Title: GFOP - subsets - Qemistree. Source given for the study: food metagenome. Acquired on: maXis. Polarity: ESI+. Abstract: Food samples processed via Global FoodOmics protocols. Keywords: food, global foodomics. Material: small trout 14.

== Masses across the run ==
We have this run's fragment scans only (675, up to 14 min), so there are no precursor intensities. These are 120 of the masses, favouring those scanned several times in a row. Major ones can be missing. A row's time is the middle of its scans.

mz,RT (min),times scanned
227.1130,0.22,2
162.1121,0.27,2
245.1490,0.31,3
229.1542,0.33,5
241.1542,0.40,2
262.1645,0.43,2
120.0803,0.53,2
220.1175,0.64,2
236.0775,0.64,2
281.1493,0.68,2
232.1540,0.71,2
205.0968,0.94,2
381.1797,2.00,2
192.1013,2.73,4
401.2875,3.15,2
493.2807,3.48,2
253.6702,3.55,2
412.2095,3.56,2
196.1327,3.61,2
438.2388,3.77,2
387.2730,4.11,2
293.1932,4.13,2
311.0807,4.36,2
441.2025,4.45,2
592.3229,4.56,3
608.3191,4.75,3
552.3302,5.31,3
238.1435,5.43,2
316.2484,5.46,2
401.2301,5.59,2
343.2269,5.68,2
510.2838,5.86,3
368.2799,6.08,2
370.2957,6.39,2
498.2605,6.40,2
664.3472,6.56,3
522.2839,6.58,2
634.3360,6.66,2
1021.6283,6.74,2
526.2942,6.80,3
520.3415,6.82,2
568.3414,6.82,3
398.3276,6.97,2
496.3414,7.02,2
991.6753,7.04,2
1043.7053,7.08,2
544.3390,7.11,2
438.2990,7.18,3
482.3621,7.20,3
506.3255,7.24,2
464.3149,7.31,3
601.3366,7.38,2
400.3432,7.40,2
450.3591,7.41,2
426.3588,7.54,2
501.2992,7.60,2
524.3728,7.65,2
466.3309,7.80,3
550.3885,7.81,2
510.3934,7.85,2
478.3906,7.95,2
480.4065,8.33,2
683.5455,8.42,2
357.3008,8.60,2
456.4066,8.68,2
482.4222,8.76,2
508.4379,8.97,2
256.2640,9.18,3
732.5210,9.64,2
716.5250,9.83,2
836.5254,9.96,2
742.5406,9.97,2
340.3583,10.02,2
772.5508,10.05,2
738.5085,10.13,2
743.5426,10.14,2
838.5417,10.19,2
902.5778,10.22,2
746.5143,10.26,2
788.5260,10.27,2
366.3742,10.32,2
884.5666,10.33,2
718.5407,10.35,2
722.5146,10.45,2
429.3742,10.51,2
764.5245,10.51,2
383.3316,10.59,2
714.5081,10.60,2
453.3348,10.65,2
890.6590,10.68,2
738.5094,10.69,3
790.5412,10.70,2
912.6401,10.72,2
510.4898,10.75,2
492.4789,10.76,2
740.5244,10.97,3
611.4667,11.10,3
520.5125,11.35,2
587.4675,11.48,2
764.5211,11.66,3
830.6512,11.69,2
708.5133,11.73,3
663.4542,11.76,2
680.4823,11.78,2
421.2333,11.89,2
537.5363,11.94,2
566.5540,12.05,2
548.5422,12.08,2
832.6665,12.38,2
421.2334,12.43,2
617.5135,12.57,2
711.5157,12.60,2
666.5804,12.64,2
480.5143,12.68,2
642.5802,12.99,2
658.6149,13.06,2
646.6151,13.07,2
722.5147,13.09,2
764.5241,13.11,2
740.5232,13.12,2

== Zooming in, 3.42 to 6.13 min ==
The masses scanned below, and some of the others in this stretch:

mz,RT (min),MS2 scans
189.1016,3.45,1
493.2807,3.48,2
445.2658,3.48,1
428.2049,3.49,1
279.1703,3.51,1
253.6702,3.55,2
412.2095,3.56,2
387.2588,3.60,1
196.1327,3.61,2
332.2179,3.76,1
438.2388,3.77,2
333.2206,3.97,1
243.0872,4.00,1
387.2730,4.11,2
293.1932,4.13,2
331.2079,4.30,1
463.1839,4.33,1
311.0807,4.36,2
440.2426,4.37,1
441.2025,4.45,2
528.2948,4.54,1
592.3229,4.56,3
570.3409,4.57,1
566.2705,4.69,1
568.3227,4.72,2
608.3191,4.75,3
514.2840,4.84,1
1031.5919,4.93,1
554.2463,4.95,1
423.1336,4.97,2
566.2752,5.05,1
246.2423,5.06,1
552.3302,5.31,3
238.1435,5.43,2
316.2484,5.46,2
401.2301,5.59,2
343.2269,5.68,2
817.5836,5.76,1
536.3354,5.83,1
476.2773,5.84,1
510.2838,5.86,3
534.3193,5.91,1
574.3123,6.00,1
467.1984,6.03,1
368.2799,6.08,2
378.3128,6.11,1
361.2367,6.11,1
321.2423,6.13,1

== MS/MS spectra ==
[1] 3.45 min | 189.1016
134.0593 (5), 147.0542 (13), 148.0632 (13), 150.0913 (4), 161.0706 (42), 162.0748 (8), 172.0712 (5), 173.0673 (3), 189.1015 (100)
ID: Ion formula probably C11H13N2O+. Estimated probability 0.54.
Fragment ions: 189.1015 precursor | 161.0706 C9H9N2O+ | 150.0913 C9H12NO+ | 147.0542 C8H7N2O+ | 134.0593 C8H8NO+

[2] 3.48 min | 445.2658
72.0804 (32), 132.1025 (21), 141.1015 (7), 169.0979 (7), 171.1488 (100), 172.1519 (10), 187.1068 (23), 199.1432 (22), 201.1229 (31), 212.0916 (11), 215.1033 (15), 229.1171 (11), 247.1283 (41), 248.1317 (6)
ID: Ion C20H37N4O7+, likely [M+H]+ of C20H36N4O7; structure open. Estimated probability 1.00.
Structure candidates for C20H36N4O7 [M+H]+, most likely first: CC(C)CC(NC(=O)C(CC(=O)O)NC(=O)C(NC(=O)C(N)C(C)C)C(C)C)C(=O)O (in silico): 16% | CCC(C)C(NC(=O)C(CC(=O)O)NC(=O)C(NC(=O)C(N)C(C)C)C(C)C)C(=O)O (in silico): 5% | other: 79%
Fragment ions: 247.1283 C10H19N2O5+ | 229.1171 C10H17N2O4+ | 215.1033 C9H15N2O4+ | 212.0916 C10H14NO4+ | 201.1229 C9H17N2O3+ | 199.1432 C10H19N2O2+ | 187.1068 C8H15N2O3+ | 171.1488 C9H19N2O+ | 169.0979 C8H13N2O2+ | 141.1015 C7H13N2O+ | 132.1025 C6H14NO2+ | 72.0804 C4H10N+

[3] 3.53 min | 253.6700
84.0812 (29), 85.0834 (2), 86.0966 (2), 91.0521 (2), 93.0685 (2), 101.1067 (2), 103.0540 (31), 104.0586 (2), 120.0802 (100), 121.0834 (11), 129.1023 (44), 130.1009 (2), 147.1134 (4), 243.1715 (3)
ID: Unknown.

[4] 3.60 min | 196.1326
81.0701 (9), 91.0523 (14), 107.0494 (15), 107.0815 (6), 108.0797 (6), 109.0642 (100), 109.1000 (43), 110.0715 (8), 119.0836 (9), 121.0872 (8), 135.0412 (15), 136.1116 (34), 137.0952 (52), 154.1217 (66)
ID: Composition C11H18NO2+; not identified further. Estimated probability 1.00.
Fragment ions: 154.1217 C9H16NO+ | 137.0952 C9H13O+ | 136.1116 C9H14N+ | 109.1000 C8H13+ | 109.0642 C7H9O+ | 108.0797 C7H10N+ | 107.0494 C7H7O+ | 81.0701 C6H9+

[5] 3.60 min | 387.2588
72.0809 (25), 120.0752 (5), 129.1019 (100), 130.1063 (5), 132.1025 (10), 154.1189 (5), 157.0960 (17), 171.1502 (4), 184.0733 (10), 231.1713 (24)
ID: Ion C18H35N4O5+, likely [M+H]+ of C18H34N4O5; structure open. Estimated probability 0.93.
Structure candidates for C18H34N4O5 [M+H]+, most likely first: CC(C)CC(NC(=O)C(NC(=O)C(NC(=O)CN)C(C)C)C(C)C)C(=O)O (in silico): 9% | CCC(C)C(NC(=O)C(NC(=O)C(NC(=O)CN)C(C)C)C(C)C)C(=O)O (in silico): 6% | other: 85%
Fragment ions: 231.1713 C11H23N2O3+ | 171.1502 C9H19N2O+ | 157.0960 C7H13N2O2+ | 132.1025 C6H14NO2+ | 129.1019 C6H13N2O+ | 120.0752 C3H10N3O2+ | 72.0809 C4H10N+

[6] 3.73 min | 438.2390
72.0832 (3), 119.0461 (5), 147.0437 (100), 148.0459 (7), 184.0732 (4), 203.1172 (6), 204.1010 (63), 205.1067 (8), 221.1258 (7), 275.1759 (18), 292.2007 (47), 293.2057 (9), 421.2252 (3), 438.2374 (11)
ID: Level 2: Dicoumaroyl Spermidine | C25H31N3O4 | [M+H]+ | O=C(C=Cc1ccc(O)cc1)NCCCCNCCCNC(=O)C=Cc1ccc(O)cc1 Regioisomers cannot be ruled out by MS2.
Fragment ions: 438.2374 precursor | 292.2007 C16H26N3O2+ | 275.1759 C16H23N2O2+ | 204.1010 C12H14NO2+ | 203.1172 C12H15N2O+ | 147.0437 C9H7O2+ coumaroyl acylium | 119.0461 C3H7N2O3+

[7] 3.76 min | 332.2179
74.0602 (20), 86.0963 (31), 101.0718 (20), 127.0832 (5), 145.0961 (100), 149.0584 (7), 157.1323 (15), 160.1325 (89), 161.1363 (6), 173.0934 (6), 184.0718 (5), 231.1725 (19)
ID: Ion C15H30N3O5+, likely [M+H]+ of C15H29N3O5; structure open. Estimated probability 0.99.
Structure candidates for C15H29N3O5 [M+H]+, most likely first: CCOC(=O)C(CC(C)C)NC(=O)C(C)NC(=O)C(N)C(C)O (in silico): 13% | other: 87%
Fragment ions: 160.1325 C8H18NO2+ | 157.1323 C8H17N2O+ | 145.0961 C6H13N2O2+ | 101.0718 C4H9N2O+ | 86.0963 C5H12N+ | 74.0602 C3H8NO+

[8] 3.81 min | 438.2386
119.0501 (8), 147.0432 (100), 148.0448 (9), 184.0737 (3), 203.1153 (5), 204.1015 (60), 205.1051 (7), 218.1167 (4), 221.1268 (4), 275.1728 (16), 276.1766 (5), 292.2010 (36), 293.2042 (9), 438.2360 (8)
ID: [M+H]+, C25H31N3O4, O=C(C=Cc1ccc(O)cc1)NCCCCNCCCNC(=O)C=Cc1ccc(O)cc1, Dicoumaroyl Spermidine [level 2].
Fragment ions: 438.2360 precursor | 292.2010 C16H26N3O2+ | 275.1728 C16H23N2O2+ | 221.1268 C12H17N2O2+ | 204.1015 C12H14NO2+ | 147.0432 C9H7O2+ coumaroyl acylium | 119.0501 C8H7O+

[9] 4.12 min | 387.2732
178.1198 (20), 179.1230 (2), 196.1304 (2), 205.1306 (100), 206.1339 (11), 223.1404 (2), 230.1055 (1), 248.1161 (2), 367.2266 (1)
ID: Composition C20H36N4NaO2+; not identified further. Estimated probability 0.98.
Fragment ions: 205.1306 C10H18N2NaO+ | 178.1198 C9H17NNaO+

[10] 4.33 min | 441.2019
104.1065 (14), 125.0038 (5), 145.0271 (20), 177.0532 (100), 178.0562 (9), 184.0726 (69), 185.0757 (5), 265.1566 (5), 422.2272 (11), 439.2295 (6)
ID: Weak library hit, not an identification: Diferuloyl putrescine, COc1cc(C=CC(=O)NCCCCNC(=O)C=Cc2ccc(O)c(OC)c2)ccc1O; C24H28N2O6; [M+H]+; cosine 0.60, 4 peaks. By mass alone: 104.1065 C5H14NO+.

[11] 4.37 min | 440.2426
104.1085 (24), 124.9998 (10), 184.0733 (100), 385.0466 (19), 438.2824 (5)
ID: Ion C19H39NO8P+, likely [M+H]+ of C19H38NO8P; structure open. Estimated probability 0.78.
Structure candidates for C19H38NO8P [M+H]+, most likely first: CCCCCC(=O)OCC(COP(=O)([O-])OCC[N+](C)(C)C)OC(=O)CCCC (in silico): 7% | CCCCCCC(=O)OC(COC(=O)CCC)COP(=O)([O-])OCC[N+](C)(C)C: 6% | CCCCCC(=O)OC(COC(=O)CCCC)COP(=O)([O-])OCC[N+](C)(C)C (in silico): 3% | other: 84%
Fragment ions: 124.9998 C2H6O4P+

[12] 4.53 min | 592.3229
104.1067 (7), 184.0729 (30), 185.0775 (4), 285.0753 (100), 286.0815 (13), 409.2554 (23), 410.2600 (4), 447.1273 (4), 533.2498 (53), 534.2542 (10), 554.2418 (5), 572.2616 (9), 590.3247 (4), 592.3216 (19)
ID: Composition C26H52NNaO10P+; not identified further. Another ion of the same compound would help confirm this.

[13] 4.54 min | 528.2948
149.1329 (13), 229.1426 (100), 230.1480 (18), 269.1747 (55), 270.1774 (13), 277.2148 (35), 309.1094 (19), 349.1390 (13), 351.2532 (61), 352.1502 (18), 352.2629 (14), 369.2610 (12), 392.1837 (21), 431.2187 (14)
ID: Ion formula probably C23H47NO10P+. Estimated probability 0.69.
Fragment ions: 431.2187 C21H36O7P+ | 369.2610 C21H37O5+ | 352.2629 C17H39NO4P+ | 352.1502 C14H27NO7P+ | 351.2532 C21H35O4+ | 309.1094 C12H22O7P+ | 277.2148 C18H29O2+ | 269.1747 C15H25O4+ | 229.1426 C12H21O4+ | 149.1329 C11H17+

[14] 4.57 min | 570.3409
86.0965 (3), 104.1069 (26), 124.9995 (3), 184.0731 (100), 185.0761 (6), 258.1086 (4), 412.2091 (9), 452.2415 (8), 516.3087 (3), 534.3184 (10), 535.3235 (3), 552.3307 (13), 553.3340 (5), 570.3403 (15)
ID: A weak lead: LPC 18:1;O3, C26H52NO10P, [M+H]+. Estimated probability 0.93.
Fragment ions: 570.3403 precursor | 552.3307 C26H51NO9P+ | 534.3184 C26H49NO8P+ | 452.2415 C20H39NO8P+ | 412.2091 C17H35NO8P+ | 104.1069 C5H14NO+

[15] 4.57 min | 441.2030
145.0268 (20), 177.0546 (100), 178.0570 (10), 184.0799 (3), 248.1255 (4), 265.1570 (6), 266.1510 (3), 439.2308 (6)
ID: C24H28N2O6, [M+H]+: Diferuloyl putrescine or an isomer (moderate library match). COc1cc(C=CC(=O)NCCCCNC(=O)C=Cc2ccc(O)c(OC)c2)ccc1O.
Fragment ions: 265.1570 C19H21O+ | 177.0546 C10H9O3+ | 145.0268 C9H5O2+

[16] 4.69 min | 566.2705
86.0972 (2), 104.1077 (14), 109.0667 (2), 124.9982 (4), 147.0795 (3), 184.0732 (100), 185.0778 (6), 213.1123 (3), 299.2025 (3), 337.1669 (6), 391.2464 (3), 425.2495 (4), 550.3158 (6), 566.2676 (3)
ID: Ion formula probably C25H45NO11P+. Estimated probability 0.62.
Structure candidates for C25H44NO11P [M+H]+, most likely first: 2-(prostaglandin G2)-glycero-3-phosphoethanolamine, CCCCCC(C=CC1C2CC(OO2)C1CC=CCCCC(=O)OC(CO)COP(=O)(O)OCCN)OO: 27% | other: 73%
Fragment ions: 566.2676 precursor | 425.2495 C23H37O7+ | 337.1669 C18H25O6+ | 104.1077 C5H14NO+

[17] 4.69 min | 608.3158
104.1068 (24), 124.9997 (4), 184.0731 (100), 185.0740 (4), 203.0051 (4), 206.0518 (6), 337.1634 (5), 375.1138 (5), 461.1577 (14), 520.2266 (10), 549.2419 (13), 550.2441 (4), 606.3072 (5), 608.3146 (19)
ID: Ion formula probably C28H51NO11P+. Estimated probability 0.75.
Structure candidates for C28H50NO11P [M+H]+, most likely first: 2-(prostaglandin G2)-glycero-3-phosphocholine, CCCCCC(C=CC1C2CC(OO2)C1CC=CCCCC(=O)OC(CO)COP(=O)([O-])OCC[N+](C)(C)C)OO: 44% | other: 56%
Fragment ions: 549.2419 C25H42O11P+ | 520.2266 C23H39NO10P+ | 337.1634 C18H25O6+ | 124.9997 C2H6O4P+ | 104.1068 C5H14NO+

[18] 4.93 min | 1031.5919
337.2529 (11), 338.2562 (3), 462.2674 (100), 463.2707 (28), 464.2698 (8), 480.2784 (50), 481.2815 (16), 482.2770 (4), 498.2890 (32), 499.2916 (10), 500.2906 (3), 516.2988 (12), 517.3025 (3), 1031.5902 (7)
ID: Composition C52H91N2O14S2+; not identified further. Estimated probability 1.00.

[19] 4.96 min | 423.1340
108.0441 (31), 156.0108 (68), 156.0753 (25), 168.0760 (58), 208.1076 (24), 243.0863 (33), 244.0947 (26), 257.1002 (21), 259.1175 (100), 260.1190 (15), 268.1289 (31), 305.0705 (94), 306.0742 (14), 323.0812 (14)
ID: Formula candidates: C18H23N4O6S+ 0.12.

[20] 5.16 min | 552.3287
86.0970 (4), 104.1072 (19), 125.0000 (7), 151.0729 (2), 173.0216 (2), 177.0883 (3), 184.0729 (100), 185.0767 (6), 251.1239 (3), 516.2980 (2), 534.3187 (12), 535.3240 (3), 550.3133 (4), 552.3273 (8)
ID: A weak lead: LPC 18:2;O2, C26H50NO9P, [M+H]+. Estimated probability 0.88.
Fragment ions: 552.3273 precursor | 534.3187 C26H49NO8P+ | 125.0000 C2H6O4P+ | 104.1072 C5H14NO+

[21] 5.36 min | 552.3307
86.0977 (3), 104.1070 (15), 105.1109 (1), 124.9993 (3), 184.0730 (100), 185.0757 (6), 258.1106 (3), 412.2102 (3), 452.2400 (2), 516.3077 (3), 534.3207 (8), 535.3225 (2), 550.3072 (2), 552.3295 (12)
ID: A weak lead: LPC 18:2;O2, C26H50NO9P, [M+H]+. Estimated probability 0.88.
Fragment ions: 552.3295 precursor | 534.3207 C26H49NO8P+ | 104.1070 C5H14NO+

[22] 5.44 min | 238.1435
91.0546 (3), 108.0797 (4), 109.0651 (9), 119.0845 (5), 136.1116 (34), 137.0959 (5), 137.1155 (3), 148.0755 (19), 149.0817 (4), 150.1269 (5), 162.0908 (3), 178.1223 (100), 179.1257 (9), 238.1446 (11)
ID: Ion C13H20NO3+, likely [M+H]+ of C13H19NO3; structure open. Estimated probability 0.86.
Fragment ions: 238.1446 precursor | 178.1223 C11H16NO+ | 150.1269 C10H16N+ | 148.0755 C9H10NO+ | 137.0959 C9H13O+ | 136.1116 C9H14N+ | 119.0845 C9H11+ | 109.0651 C7H9O+

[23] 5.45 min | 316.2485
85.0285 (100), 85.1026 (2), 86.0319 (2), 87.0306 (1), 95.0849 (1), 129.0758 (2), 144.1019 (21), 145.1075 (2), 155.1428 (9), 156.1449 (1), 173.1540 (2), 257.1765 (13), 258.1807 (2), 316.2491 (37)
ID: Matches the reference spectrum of CAR 10:0: C17H33NO4, ion [M+H]+. Branching and the place of the chain on the backbone are not determined.
Fragment ions: 316.2491 precursor | 257.1765 C14H25O4+ | 155.1428 C10H19O+ | 144.1019 C7H14NO2+ | 95.0849 C7H11+ | 85.0285 C4H5O2+

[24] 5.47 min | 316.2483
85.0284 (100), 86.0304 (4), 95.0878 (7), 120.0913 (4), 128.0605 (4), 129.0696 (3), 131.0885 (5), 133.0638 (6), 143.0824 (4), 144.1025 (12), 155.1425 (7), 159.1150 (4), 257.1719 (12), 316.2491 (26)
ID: Fragments are those of a acylcarnitine. Mass fits CAR 10:0, C17H33NO4, as [M+H]+.
Fragment ions: 316.2491 precursor | 155.1425 C10H19O+ | 144.1025 C7H14NO2+ | 133.0638 C9H9O+ | 85.0284 C4H5O2+

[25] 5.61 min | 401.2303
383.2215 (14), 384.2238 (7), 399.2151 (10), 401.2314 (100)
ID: Ion C22H34NaO5+, likely [M+Na]+ of C22H34O5; structure open. Estimated probability 0.83.
Structure candidates for C22H34O5 [M+Na]+, most likely first: C=CC(O)(CC=CC1C(O)CC(=O)C1CC=CCCCC(=O)O)CCCC: 33% | CC(C)=CCCC(C)(O)C=CC1C(O)CC(=O)C1CC=CCCCC(=O)O: 7% | CCC1CC1CC(C)(O)C=CC1C(O)CC(=O)C1CC=CCCCC(=O)O: 5% | other: 55%
Fragment ions: 401.2314 precursor | 383.2215 C22H32NaO4+

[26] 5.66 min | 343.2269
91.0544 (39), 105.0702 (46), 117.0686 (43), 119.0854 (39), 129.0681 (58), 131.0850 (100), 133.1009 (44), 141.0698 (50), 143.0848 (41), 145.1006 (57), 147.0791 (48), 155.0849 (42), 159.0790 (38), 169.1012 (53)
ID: Composition C22H31O3+; not identified further. Estimated probability 1.00.
Fragment ions: 169.1012 C13H13+ | 159.0790 C11H11O+ | 155.0849 C12H11+ | 147.0791 C10H11O+ | 145.1006 C11H13+ | 143.0848 C11H11+ | 141.0698 C11H9+ | 133.1009 C10H13+ | 131.0850 C10H11+ | 119.0854 C9H11+ | 117.0686 C9H9+ | 105.0702 C8H9+ | 91.0544 C7H7+

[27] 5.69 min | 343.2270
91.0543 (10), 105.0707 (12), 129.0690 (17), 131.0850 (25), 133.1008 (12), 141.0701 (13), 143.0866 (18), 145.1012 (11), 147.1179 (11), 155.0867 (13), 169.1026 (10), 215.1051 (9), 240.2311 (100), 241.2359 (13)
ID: Composition C22H31O3+; not identified further. This scan alone may not settle the call. Estimated probability 0.98.
Structure candidates for C22H32O4 [M+H-H2O]+, most likely first: Iloprost, CC#CCC(C)C(O)C=CC1C(O)CC2CC(=CCCCC(=O)O)CC21: 18% | CCCC1(C(O)C=CC2C=CC(=O)C2CC=CCCCC(=O)O)CCC1: 3% | CCC=CCC(O)C=CC1C=CC(=O)C1CC=CCCCCCC(=O)O (in silico): 3% | other: 76%
Fragment ions: 215.1051 C14H15O2+ | 155.0867 C12H11+ | 147.1179 C11H15+ | 145.1012 C11H13+ | 143.0866 C11H11+ | 141.0701 C11H9+ | 133.1008 C10H13+ | 131.0850 C10H11+ | 129.0690 C10H9+ | 105.0707 C8H9+ | 91.0543 C7H7+

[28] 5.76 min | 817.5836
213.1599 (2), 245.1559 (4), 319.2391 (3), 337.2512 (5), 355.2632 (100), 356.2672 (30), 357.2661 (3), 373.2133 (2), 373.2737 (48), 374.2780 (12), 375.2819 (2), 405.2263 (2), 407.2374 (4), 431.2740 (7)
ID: Composition C48H81O10+; not identified further. Estimated probability 1.00. Likely class: Steroids and steroid derivatives.
Fragment ions: 431.2740 C33H35+ | 373.2737 C24H37O3+ | 355.2632 C24H35O2+ | 337.2512 C24H33O+

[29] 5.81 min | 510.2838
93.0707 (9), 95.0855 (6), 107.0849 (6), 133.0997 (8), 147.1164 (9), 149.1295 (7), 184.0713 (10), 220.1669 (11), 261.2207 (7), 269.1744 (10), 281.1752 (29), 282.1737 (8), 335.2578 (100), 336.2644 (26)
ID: By mass alone: 147.1164 C11H15+, 95.0855 C7H11+, 93.0707 C7H9+.

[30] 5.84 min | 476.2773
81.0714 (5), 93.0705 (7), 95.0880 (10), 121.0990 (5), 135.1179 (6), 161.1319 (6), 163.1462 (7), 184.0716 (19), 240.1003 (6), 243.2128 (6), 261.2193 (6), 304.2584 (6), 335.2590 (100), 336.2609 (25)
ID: Composition C23H43NO7P+; not identified further. Estimated probability 1.00. Likely class: Glycerophospholipids.
Fragment ions: 335.2590 C21H35O3+ | 261.2193 C18H29O+ | 161.1319 C12H17+ | 135.1179 C10H15+ | 93.0705 C7H9+

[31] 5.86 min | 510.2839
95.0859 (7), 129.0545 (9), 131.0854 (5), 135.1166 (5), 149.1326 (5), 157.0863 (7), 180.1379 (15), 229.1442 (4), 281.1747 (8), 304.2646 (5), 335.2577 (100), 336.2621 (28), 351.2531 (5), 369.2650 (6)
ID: By mass alone: 135.1166 C10H15+, 95.0859 C7H11+.

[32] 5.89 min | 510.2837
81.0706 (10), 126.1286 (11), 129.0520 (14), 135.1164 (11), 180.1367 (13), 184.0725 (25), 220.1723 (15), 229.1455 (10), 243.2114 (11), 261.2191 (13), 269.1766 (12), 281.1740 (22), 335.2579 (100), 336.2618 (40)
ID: By mass alone: 135.1164 C10H15+, 126.1286 C8H16N+, 81.0706 C6H9+.

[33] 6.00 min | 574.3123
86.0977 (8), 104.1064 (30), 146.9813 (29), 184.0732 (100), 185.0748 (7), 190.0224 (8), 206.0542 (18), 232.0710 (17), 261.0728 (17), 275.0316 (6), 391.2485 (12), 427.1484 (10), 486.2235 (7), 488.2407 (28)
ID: Ion formula probably C26H50NNaO9P+. Another ion of the same compound would help confirm this. Estimated probability 0.69.
Fragment ions: 486.2235 C21H38NNaO8P+ | 206.0542 C5H14NNaO4P+ | 190.0224 C4H10NNaO4P+ | 146.9813 C2H5NaO4P+ | 104.1064 C5H14NO+

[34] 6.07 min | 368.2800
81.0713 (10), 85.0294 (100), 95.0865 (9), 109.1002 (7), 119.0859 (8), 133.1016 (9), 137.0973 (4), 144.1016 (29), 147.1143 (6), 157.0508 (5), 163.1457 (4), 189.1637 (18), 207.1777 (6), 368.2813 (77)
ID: acylcarnitine; CAR 14:2; C21H37NO4; [M+H]+.
Fragment ions: 368.2813 precursor | 189.1637 C14H21+ | 144.1016 C7H14NO2+ | 137.0973 C9H13O+ | 133.1016 C10H13+ | 119.0859 C9H11+ | 109.1002 C8H13+ | 95.0865 C7H11+ | 85.0294 C4H5O2+

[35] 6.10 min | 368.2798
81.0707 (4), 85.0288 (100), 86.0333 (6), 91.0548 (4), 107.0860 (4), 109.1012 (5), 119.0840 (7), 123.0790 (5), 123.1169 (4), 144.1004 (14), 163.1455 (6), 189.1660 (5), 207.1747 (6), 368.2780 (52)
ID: Composition C21H38NO4+; not identified further. Estimated probability 1.00.
Fragment ions: 368.2780 precursor | 207.1747 C14H23O+ | 144.1004 C7H14NO2+ | 123.1169 C9H15+ | 123.0790 C8H11O+ | 119.0840 C9H11+ | 109.1012 C8H13+ | 107.0860 C8H11+ | 91.0548 C7H7+ | 85.0288 C4H5O2+ | 81.0707 C6H9+

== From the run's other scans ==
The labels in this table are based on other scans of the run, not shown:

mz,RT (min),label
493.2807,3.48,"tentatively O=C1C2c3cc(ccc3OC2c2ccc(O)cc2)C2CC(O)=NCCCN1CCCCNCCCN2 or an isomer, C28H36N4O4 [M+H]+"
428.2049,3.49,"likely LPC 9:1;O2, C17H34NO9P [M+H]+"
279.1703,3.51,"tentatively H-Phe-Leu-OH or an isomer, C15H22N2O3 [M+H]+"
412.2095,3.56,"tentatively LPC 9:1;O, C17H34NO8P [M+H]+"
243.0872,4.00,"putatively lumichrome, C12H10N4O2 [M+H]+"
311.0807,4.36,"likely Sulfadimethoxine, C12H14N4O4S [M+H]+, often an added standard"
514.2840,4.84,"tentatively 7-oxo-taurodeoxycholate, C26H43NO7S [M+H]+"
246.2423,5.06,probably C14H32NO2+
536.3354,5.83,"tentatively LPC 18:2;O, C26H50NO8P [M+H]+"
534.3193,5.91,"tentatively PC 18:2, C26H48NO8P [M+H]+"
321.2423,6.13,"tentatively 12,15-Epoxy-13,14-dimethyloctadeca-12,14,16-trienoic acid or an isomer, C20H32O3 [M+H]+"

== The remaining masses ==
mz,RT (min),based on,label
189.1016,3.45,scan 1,tentatively C11H13N2O+
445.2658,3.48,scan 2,probably C20H36N4O7 [M+H]+
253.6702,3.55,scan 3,not assigned
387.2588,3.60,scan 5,probably C18H34N4O5 [M+H]+
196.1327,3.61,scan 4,C11H18NO2+
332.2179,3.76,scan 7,probably C15H29N3O5 [M+H]+
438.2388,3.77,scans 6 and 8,"putatively Dicoumaroyl Spermidine, C25H31N3O4 [M+H]+"
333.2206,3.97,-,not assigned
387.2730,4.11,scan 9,C20H36N4NaO2+
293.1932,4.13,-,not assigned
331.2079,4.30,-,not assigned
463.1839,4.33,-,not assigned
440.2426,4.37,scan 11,probably C19H38NO8P [M+H]+
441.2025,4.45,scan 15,"tentatively Diferuloyl putrescine or an isomer, C24H28N2O6 [M+H]+"
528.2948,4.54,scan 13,tentatively C23H47NO10P+
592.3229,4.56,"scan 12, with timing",probably [M+Na]+ of the molecule that gives 570.3409 (tentatively LPC 18:1;O3)
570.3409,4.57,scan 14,"tentatively LPC 18:1;O3, C26H52NO10P [M+H]+"
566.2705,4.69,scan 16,tentatively C25H45NO11P+
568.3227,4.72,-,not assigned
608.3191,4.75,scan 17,tentatively C28H51NO11P+
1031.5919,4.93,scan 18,C52H91N2O14S2+
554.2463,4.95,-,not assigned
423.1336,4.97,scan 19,not assigned
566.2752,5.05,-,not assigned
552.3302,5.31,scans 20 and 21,"tentatively LPC 18:2;O2, C26H50NO9P [M+H]+"
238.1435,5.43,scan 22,probably C13H19NO3 [M+H]+
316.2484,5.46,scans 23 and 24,"putatively CAR 10:0, C17H33NO4 [M+H]+"
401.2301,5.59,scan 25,probably C22H34O5 [M+Na]+
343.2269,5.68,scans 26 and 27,C22H31O3+
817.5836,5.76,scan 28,C48H81O10+
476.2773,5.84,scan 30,C23H43NO7P+
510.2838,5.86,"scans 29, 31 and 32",not assigned
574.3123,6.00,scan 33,tentatively C26H50NNaO9P+
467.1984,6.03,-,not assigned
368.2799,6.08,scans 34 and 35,"CAR 14:2, C21H37NO4 [M+H]+"
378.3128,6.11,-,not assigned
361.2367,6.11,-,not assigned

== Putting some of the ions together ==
- At 4.57 min, 2 masses probably come from one molecule, tentatively LPC 18:1;O3 (C26H52NO10P): 570.3409 [M+H]+ and 592.3229 [M+Na]+.